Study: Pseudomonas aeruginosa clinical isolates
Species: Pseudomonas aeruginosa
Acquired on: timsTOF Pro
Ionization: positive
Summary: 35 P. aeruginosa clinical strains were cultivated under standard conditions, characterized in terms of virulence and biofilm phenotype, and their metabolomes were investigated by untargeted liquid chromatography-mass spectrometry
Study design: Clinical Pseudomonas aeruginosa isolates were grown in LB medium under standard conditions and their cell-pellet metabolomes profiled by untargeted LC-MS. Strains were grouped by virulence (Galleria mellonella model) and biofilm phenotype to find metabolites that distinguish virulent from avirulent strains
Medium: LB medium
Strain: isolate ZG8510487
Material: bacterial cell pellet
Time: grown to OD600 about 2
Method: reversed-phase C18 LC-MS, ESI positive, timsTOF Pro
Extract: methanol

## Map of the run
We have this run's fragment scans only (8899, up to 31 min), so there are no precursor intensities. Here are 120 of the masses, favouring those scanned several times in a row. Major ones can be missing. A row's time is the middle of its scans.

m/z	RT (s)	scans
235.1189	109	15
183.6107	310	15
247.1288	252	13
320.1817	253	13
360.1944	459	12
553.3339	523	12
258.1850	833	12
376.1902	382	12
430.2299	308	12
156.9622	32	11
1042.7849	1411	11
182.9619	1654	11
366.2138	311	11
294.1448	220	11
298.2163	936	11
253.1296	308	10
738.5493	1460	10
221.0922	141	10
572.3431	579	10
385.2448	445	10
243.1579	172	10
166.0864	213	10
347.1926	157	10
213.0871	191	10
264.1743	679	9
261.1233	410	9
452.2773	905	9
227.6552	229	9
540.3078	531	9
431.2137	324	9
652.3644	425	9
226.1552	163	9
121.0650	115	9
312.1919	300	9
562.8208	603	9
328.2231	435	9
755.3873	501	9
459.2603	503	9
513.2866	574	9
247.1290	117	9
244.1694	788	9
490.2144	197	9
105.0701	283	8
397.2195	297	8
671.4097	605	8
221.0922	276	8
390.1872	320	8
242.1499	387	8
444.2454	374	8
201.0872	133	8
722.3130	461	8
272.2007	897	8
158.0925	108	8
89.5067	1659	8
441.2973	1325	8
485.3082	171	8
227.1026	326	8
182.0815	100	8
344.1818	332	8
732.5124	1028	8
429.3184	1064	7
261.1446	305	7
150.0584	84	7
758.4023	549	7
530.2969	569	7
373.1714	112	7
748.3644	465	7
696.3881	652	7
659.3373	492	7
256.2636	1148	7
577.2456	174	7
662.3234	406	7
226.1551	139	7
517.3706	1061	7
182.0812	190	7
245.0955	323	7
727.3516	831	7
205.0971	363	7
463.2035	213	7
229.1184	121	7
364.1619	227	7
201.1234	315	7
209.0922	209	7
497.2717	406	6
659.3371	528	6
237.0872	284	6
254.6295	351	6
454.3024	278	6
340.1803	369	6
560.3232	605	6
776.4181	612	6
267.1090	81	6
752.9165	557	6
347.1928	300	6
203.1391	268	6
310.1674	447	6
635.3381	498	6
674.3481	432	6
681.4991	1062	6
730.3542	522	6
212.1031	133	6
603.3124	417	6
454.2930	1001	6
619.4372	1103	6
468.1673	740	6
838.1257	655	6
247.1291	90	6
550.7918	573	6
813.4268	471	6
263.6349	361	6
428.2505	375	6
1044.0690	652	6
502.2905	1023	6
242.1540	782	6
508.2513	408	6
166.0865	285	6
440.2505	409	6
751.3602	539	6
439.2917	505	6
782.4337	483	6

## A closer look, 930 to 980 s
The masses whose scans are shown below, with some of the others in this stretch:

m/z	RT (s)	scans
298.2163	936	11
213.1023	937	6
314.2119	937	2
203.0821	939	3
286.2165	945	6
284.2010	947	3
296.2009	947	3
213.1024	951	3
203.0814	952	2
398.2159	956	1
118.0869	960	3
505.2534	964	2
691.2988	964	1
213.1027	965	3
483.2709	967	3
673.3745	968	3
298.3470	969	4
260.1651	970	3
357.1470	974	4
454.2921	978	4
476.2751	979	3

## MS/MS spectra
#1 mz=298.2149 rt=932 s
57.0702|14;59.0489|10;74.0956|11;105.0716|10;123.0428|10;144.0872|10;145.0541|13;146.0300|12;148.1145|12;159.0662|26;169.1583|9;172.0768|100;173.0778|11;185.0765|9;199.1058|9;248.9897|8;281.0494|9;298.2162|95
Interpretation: [M+H]+ of C20H27NO; a weak lead is CCCCCCCCC=CCc1cc(=O)c2ccccc2[nH]1 or something close to it. This scan alone may not settle the call.
Assigned peaks:
- 57.0702: C4H9+
- 59.0489: C3H7O+
- 74.0956: C4H12N+
- 169.1583: C11H21O+
- 172.0768: C11H10NO+
- 298.2162: C20H28NO+ precursor
Structure candidates for C20H27NO [M+H]+, most likely first:
- CCCCCCCCC=CCc1cc(=O)c2ccccc2[nH]1: 0.43
- 2-[(E)-dec-1-enyl]-1-methylquinolin-4-one, CCCCCCCCC=Cc1cc(=O)c2ccccc2n1C: 0.04
- 2-octyl-1-prop-1-enylquinolin-4-one, CC=Cn1c(CCCCCCCC)cc(=O)c2ccccc21: 0.04
- none of these: 0.49

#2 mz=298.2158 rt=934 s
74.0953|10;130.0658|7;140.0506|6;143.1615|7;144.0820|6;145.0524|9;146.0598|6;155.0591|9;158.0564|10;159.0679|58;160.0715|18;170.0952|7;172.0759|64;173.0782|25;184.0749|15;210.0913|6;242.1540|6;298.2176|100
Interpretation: [M+H]+ of C20H27NO; a weak lead is CCCCCCCCC=CCc1cc(=O)c2ccccc2[nH]1 or something close to it. This scan alone may not settle the call.
Assigned peaks:
- 130.0658: C9H8N+
- 145.0524: C9H7NO+•
- 146.0598: C9H8NO+
- 159.0679: C10H9NO+•
- 172.0759: C11H10NO+
- 184.0749: C12H10NO+
- 242.1540: C16H20NO+ (C4H8 lost)
- 298.2176: C20H28NO+ precursor
Structure candidates for C20H27NO [M+H]+, most likely first:
- CCCCCCCCC=CCc1cc(=O)c2ccccc2[nH]1: 0.47
- 2-[(E)-dec-1-enyl]-1-methylquinolin-4-one, CCCCCCCCC=Cc1cc(=O)c2ccccc2n1C: 0.05
- 2-octyl-1-prop-1-enylquinolin-4-one, CC=Cn1c(CCCCCCCC)cc(=O)c2ccccc21: 0.04
- none of these: 0.44

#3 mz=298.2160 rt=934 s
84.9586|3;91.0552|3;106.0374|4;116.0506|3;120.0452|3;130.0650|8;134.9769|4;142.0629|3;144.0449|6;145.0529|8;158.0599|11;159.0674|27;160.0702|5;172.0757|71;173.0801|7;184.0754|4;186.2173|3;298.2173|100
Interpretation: Likely formula C20H27NO ([M+H]+, ion C20H28NO+).
Assigned peaks:
- 130.0650: C9H8N+
- 144.0449: C9H6NO+
- 145.0529: C9H7NO+•
- 158.0599: C10H8NO+
- 159.0674: C10H9NO+•
- 172.0757: C11H10NO+
- 184.0754: C12H10NO+
- 298.2173: C20H28NO+ precursor
Structure candidates for C20H27NO [M+H]+, most likely first:
- 2-[(Z)-undec-4-enyl]-1H-quinolin-4-one, CCCCCCC=CCCCc1cc(=O)c2ccccc2[nH]1: 0.22
- none of these: 0.78

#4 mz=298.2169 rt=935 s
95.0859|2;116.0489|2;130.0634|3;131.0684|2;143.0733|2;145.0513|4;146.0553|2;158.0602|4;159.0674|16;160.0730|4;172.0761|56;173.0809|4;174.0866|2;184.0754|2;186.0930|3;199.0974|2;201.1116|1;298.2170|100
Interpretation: Likely formula C20H27NO ([M+H]+, ion C20H28NO+). This scan alone may not settle the call.
Assigned peaks:
- 158.0602: C10H8NO+
- 159.0674: C10H9NO+•
- 172.0761: C11H10NO+
- 298.2170: C20H28NO+ precursor

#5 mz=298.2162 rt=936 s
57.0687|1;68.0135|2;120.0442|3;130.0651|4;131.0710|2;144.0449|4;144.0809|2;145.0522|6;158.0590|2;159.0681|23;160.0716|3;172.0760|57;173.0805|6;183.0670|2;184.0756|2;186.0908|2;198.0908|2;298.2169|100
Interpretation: Likely formula C20H27NO ([M+H]+, ion C20H28NO+).
Assigned peaks:
- 120.0442: C7H6NO+
- 130.0651: C9H8N+
- 144.0449: C9H6NO+
- 145.0522: C9H7NO+•
- 159.0681: C10H9NO+•
- 172.0760: C11H10NO+
- 198.0908: C13H12NO+
- 298.2169: C20H28NO+ precursor
Structure candidates for C20H27NO [M+H]+, most likely first:
- 2-[(Z)-undec-4-enyl]-1H-quinolin-4-one, CCCCCCC=CCCCc1cc(=O)c2ccccc2[nH]1: 0.22
- none of these: 0.78

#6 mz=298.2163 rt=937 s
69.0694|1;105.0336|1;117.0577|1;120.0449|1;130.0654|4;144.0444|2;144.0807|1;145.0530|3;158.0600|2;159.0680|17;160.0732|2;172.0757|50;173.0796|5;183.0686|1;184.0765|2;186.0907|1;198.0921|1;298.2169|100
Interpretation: Likely formula C20H27NO ([M+H]+, ion C20H28NO+). Class: Quinolines and derivatives.
Assigned peaks:
- 130.0654: C9H8N+
- 144.0444: C9H6NO+
- 158.0600: C10H8NO+
- 159.0680: C10H9NO+•
- 172.0757: C11H10NO+
- 298.2169: C20H28NO+ precursor
Structure candidates for C20H27NO [M+H]+, most likely first:
- 2-[(Z)-undec-4-enyl]-1H-quinolin-4-one, CCCCCCC=CCCCc1cc(=O)c2ccccc2[nH]1: 0.22
- none of these: 0.78

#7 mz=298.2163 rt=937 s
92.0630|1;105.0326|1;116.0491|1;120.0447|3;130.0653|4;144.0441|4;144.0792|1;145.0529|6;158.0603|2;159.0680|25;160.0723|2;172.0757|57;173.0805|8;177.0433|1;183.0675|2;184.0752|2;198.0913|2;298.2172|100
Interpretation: Likely formula C20H27NO ([M+H]+, ion C20H28NO+). Class: Quinolines and derivatives.
Assigned peaks:
- 120.0447: C7H6NO+
- 130.0653: C9H8N+
- 144.0441: C9H6NO+
- 158.0603: C10H8NO+
- 159.0680: C10H9NO+•
- 172.0757: C11H10NO+
- 184.0752: C12H10NO+
- 298.2172: C20H28NO+ precursor
Structure candidates for C20H27NO [M+H]+, most likely first:
- 2-[(Z)-undec-4-enyl]-1H-quinolin-4-one, CCCCCCC=CCCCc1cc(=O)c2ccccc2[nH]1: 0.22
- none of these: 0.78

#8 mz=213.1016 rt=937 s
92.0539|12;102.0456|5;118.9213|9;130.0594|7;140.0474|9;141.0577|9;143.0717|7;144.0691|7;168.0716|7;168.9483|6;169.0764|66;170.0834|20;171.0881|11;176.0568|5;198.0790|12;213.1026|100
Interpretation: Likely formula C13H12N2O ([M+H]+, ion C13H13N2O+).
Assigned peaks:
- 141.0577: C10H7N+•
- 144.0691: C9H8N2+•
- 169.0764: C11H9N2+ (C2H4O lost)
- 170.0834: C11H10N2+•
- 198.0790: C12H10N2O+•
- 213.1026: C13H13N2O+ precursor
Structure candidates for C13H12N2O [M+H]+, most likely first:
- Harmine, COc1ccc2c(c1)[nH]c1c(C)nccc12: 0.39
- 6-Methoxyharman, COc1ccc2[nH]c3c(C)nccc3c2c1: 0.25
- none of these: 0.36

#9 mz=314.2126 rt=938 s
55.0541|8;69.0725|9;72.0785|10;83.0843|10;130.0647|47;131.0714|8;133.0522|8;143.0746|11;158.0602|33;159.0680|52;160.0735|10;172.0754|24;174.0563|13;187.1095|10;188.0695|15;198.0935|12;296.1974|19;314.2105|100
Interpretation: Best ion formula, uncertain: C20H28NO2+.

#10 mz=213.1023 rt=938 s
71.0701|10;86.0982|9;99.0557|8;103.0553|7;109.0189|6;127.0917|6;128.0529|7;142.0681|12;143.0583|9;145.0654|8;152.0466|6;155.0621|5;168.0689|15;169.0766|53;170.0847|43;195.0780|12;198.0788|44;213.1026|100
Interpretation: Likely formula C13H12N2O ([M+H]+, ion C13H13N2O+). This scan alone may not settle the call.
Assigned peaks:
- 99.0557: C4H7N2O+
- 103.0553: C8H7+
- 145.0654: C10H9O+ (C3H4N2 lost)
- 168.0689: C11H8N2+•
- 169.0766: C11H9N2+ (C2H4O lost)
- 170.0847: C11H10N2+•
- 198.0788: C12H10N2O+•
- 213.1026: C13H13N2O+ precursor
Structure candidates for C13H12N2O [M+H]+, most likely first:
- Harmine, COc1ccc2c(c1)[nH]c1c(C)nccc12: 0.35
- 6-Methoxyharman, COc1ccc2[nH]c3c(C)nccc3c2c1: 0.20
- 7-methoxy-4-methyl-5H-pyrido[3,2-b]indole, COc1ccc2c(c1)[nH]c1c(C)ccnc12: 0.05
- 7-methoxy-1-methyl-5H-pyrido[4,3-b]indole, COc1ccc2c(c1)[nH]c1ccnc(C)c12: 0.03
- none of these: 0.37

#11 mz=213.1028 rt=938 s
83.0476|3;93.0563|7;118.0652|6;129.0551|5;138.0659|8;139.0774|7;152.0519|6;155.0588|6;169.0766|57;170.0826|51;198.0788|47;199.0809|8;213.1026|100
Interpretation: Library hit: Harmine; C13H12N2O; [M+H]+; COc1ccc2c(c1)[nH]c1c(C)nccc12. Stereochemistry is not determined.
Assigned peaks:
- 118.0652: C8H8N+ (C5H5NO lost)
- 169.0766: C11H9N2+ (C2H4O lost)
- 198.0788: C12H10N2O+•
- 213.1026: C13H13N2O+ precursor

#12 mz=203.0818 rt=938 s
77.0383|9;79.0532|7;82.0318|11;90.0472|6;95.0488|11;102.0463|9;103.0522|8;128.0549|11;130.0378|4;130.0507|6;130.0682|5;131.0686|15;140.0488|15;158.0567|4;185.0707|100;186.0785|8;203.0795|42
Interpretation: [M+H]+ of C11H10N2O2, probably Vasicinone, O=c1c2ccccc2nc2n1CCC2O. Class: Diazanaphthalenes. This scan alone may not settle the call.
Assigned peaks:
- 77.0383: C6H5+ phenyl
- 95.0488: C6H7O+
- 140.0488: C10H6N+ (CH5NO2 lost)
- 185.0707: C11H9N2O+ (H2O lost)
- 203.0795: C11H11N2O2+ precursor
Structure candidates for C11H10N2O2 [M+H]+, most likely first:
- Vasicinone, O=c1c2ccccc2nc2n1CCC2O: 0.82
- none of these: 0.18

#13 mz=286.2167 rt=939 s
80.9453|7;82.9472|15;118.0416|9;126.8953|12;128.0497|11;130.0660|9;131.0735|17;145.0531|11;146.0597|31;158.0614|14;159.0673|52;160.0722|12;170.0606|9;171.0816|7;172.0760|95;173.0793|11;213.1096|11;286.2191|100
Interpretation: Tentative formulas, best first: C19H28NO+, score 0.73. Top candidate: [M+H]+ of C19H27NO. Assuming C19H28NO+: assigned ions: 172.0760 C11H10NO+, 146.0597 C9H8NO+, 130.0660 C9H8N+, 128.0497 C9H6N+. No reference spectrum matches.

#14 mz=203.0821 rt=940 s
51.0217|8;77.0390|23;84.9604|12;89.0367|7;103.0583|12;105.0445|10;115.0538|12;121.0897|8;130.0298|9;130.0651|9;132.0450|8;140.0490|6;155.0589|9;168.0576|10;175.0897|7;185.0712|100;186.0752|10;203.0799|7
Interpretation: [M+H]+ of C11H10N2O2; probably Vasicinone, O=c1c2ccccc2nc2n1CCC2O or a near isomer.
Assigned peaks:
- 77.0390: C6H5+
- 105.0445: C6H5N2+ (C5H6O2 lost)
- 115.0538: C9H7+ (C2H4N2O2 lost)
- 130.0651: C9H8N+ (C2H3NO2 lost)
- 132.0450: C8H6NO+ (C3H5NO lost)
- 140.0490: C10H6N+ (CH5NO2 lost)
- 185.0712: C11H9N2O+ (H2O lost)
- 203.0799: C11H11N2O2+ precursor
Structure candidates for C11H10N2O2 [M+H]+, most likely first:
- Vasicinone, O=c1c2ccccc2nc2n1CCC2O: 0.42
- none of these: 0.58

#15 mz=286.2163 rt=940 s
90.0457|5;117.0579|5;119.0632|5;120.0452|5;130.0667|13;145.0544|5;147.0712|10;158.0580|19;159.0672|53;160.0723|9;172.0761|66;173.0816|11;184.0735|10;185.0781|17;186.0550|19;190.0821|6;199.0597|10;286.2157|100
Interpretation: Likely formula C19H27NO ([M+H]+, ion C19H28NO+). Class: Quinolines and derivatives. This scan alone may not settle the call.
Assigned peaks:
- 120.0452: C7H6NO+
- 159.0672: C10H9NO+•
- 172.0761: C11H10NO+
- 286.2157: C19H28NO+ precursor
Structure candidates for C19H27NO [M+H]+, most likely first:
- 2-Decyl-1H-quinolin-4-one, CCCCCCCCCCc1cc(=O)c2ccccc2[nH]1: 0.43
- none of these: 0.57

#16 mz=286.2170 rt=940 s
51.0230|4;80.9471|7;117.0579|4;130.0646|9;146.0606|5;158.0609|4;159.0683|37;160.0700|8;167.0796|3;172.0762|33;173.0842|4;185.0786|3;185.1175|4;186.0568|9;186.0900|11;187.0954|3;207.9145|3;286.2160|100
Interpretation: Likely formula C19H27NO ([M+H]+, ion C19H28NO+). This scan alone may not settle the call.
Assigned peaks:
- 51.0230: C4H3+
- 130.0646: C9H8N+
- 146.0606: C9H8NO+
- 158.0609: C10H8NO+
- 159.0683: C10H9NO+•
- 172.0762: C11H10NO+
- 173.0842: C11H11NO+•
- 286.2160: C19H28NO+ precursor
Structure candidates for C19H27NO [M+H]+, most likely first:
- 2-Decyl-1H-quinolin-4-one, CCCCCCCCCCc1cc(=O)c2ccccc2[nH]1: 0.34
- none of these: 0.66

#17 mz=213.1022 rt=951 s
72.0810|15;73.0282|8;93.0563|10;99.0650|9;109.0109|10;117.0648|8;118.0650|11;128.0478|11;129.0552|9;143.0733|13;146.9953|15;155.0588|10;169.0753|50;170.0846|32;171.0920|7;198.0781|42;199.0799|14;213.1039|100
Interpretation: Likely formula C13H12N2O ([M+H]+, ion C13H13N2O+).
Assigned peaks:
- 118.0650: C8H8N+ (C5H5NO lost)
- 143.0733: C10H9N+•
- 169.0753: C11H9N2+ (C2H4O lost)
- 170.0846: C11H10N2+•
- 171.0920: C11H11N2+ (C2H2O lost)
- 198.0781: C12H10N2O+•
- 213.1039: C13H13N2O+ precursor
Structure candidates for C13H12N2O [M+H]+, most likely first:
- Harmine, COc1ccc2c(c1)[nH]c1c(C)nccc12: 0.39
- 6-Methoxyharman, COc1ccc2[nH]c3c(C)nccc3c2c1: 0.13
- none of these: 0.48

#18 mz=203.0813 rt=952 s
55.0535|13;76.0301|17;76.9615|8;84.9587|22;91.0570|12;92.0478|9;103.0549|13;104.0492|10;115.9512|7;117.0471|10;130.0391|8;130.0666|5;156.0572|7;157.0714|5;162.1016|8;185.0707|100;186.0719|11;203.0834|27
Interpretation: Likely formula C11H10N2O2 ([M+H]+, ion C11H11N2O2+).
Assigned peaks:
- 55.0535: C4H7+
- 76.0301: C6H4+•
- 103.0549: C8H7+
- 104.0492: C7H6N+ (C4H5NO2 lost)
- 185.0707: C11H9N2O+ (H2O lost)
- 203.0834: C11H11N2O2+ precursor
Structure candidates for C11H10N2O2 [M+H]+, most likely first:
- Vasicinone, O=c1c2ccccc2nc2n1CCC2O: 0.39
- none of these: 0.61

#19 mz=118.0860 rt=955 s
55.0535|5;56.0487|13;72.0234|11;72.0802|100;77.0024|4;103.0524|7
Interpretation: Composition C5H12NO2+; not identified further.
Assigned peaks:
- 55.0535: C4H7+ (CH5NO2 lost)
- 56.0487: C3H6N+ (C2H6O2 lost)
- 72.0802: C4H10N+ (CH2O2 lost)

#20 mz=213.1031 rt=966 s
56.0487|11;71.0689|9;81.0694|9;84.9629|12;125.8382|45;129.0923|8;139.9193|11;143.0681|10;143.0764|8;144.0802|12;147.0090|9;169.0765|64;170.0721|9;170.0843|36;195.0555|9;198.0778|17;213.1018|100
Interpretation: [M+H]+ of C13H12N2O, probably Harmine, COc1ccc2c(c1)[nH]c1c(C)nccc12. This scan alone may not settle the call.
Assigned peaks:
- 56.0487: C3H6N+
- 81.0694: C6H9+
- 144.0802: C10H10N+ (C3H3NO lost)
- 169.0765: C11H9N2+ (C2H4O lost)
- 170.0721: C12H10O+•
- 170.0843: C11H10N2+•
- 213.1018: C13H13N2O+ precursor
Structure candidates for C13H12N2O [M+H]+, most likely first:
- Harmine, COc1ccc2c(c1)[nH]c1c(C)nccc12: 0.78
- none of these: 0.22

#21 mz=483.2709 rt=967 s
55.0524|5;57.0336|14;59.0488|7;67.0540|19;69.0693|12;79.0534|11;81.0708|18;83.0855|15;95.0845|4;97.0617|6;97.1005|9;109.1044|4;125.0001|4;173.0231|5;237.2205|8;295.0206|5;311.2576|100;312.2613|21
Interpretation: Likely formula C22H43O9P ([M+H]+, ion C22H44O9P+). This scan alone may not settle the call.
Assigned peaks:
- 57.0336: C3H5O+
- 59.0488: C3H7O+
- 67.0540: C5H7+
- 69.0693: C5H9+
- 79.0534: C6H7+
- 81.0708: C6H9+
- 83.0855: C6H11+
- 97.1005: C7H13+
- 125.0001: C2H6O4P+
- 237.2205: C16H29O+
- 311.2576: C19H35O3+

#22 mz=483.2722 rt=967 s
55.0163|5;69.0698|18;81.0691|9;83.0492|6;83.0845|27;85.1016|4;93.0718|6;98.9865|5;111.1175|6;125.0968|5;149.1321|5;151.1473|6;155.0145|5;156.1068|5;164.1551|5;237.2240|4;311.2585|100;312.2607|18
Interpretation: Likely formula C22H43O9P ([M+H]+, ion C22H44O9P+). This scan alone may not settle the call.
Assigned peaks:
- 69.0698: C5H9+
- 81.0691: C6H9+
- 83.0492: C5H7O+
- 85.1016: C6H13+
- 111.1175: C8H15+
- 125.0968: C8H13O+
- 149.1321: C11H17+
- 311.2585: C19H35O3+

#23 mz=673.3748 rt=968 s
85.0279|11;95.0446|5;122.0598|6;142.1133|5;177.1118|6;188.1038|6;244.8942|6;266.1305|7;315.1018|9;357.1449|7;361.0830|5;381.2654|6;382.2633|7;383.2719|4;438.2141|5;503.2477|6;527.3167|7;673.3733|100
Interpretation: Precursor loses C6H10O4 to 527.3167. Fragments with one fitting formula: 85.0279 C4H5O2+. No formula scored well. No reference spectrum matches.

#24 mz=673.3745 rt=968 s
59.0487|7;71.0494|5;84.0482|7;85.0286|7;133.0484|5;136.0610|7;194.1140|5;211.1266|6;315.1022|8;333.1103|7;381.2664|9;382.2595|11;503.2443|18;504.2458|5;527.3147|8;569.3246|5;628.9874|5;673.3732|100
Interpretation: Fragments with one fitting formula: 85.0286 C4H5O2+, 71.0494 C4H7O+, 59.0487 C3H7O+. No formula scored well. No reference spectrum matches.

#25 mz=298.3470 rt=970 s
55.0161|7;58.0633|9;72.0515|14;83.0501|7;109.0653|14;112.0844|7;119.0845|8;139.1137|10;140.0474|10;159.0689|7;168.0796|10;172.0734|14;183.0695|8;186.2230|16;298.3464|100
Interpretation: Best ion formula, uncertain: C20H44N+.

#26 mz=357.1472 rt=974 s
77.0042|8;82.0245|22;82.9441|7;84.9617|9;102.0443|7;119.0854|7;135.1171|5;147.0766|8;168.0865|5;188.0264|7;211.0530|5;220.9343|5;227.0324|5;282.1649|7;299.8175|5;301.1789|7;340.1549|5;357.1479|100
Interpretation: Fragments with one fitting formula: 147.0766 C5H11N2O3+, 135.1171 C10H15+, 119.0854 C9H11+. No formula scored well. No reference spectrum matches.

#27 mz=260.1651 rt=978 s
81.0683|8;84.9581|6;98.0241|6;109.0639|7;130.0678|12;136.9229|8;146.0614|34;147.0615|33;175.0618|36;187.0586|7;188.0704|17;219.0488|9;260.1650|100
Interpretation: Composition C16H22NO2+; not identified further. This scan alone may not settle the call.

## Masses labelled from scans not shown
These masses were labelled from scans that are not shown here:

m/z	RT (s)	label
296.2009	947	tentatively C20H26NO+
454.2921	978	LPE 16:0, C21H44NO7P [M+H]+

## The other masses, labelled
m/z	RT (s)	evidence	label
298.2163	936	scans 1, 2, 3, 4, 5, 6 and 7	tentatively CCCCCCCCC=CCc1cc(=O)c2ccccc2[nH]1 or an isomer, C20H27NO [M+H]+
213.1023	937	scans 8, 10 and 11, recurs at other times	putatively Harmine, C13H12N2O [M+H]+ (perhaps background, or a peak's tail)
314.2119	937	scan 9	tentatively C20H28NO2+
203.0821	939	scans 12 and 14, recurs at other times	likely Vasicinone, C11H10N2O2 [M+H]+ (perhaps background, or a peak's tail)
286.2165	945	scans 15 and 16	probably C19H27NO [M+H]+
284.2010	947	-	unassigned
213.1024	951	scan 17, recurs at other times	probably C13H12N2O [M+H]+ (perhaps background, or a peak's tail)
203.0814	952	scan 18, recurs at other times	probably C11H10N2O2 [M+H]+ (perhaps background, or a peak's tail)
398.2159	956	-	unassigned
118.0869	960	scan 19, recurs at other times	C5H12NO2+ (perhaps background, or a peak's tail)
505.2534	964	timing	probably [M+Na]+ of the molecule that gives 483.2709 (C22H43O9P)
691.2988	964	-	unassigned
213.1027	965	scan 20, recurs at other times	likely Harmine, C13H12N2O [M+H]+ (perhaps background, or a peak's tail)
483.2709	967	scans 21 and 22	probably C22H43O9P [M+H]+
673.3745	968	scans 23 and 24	unassigned
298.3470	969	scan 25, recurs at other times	tentatively C20H44N+ (perhaps background, or a peak's tail)
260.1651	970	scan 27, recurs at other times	probably C16H22NO2+ (perhaps background, or a peak's tail)
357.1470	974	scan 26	unassigned
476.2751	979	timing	probably [M+Na]+ of the molecule that gives 454.2921 (LPE 16:0)

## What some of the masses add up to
- At 967 s, 2 masses probably come from one molecule, C22H43O9P: 483.2709 [M+H]+ and 505.2534 [M+Na]+.
- At 978 s, 2 masses probably come from one molecule, LPE 16:0 (C21H44NO7P): 454.2921 [M+H]+ and 476.2751 [M+Na]+.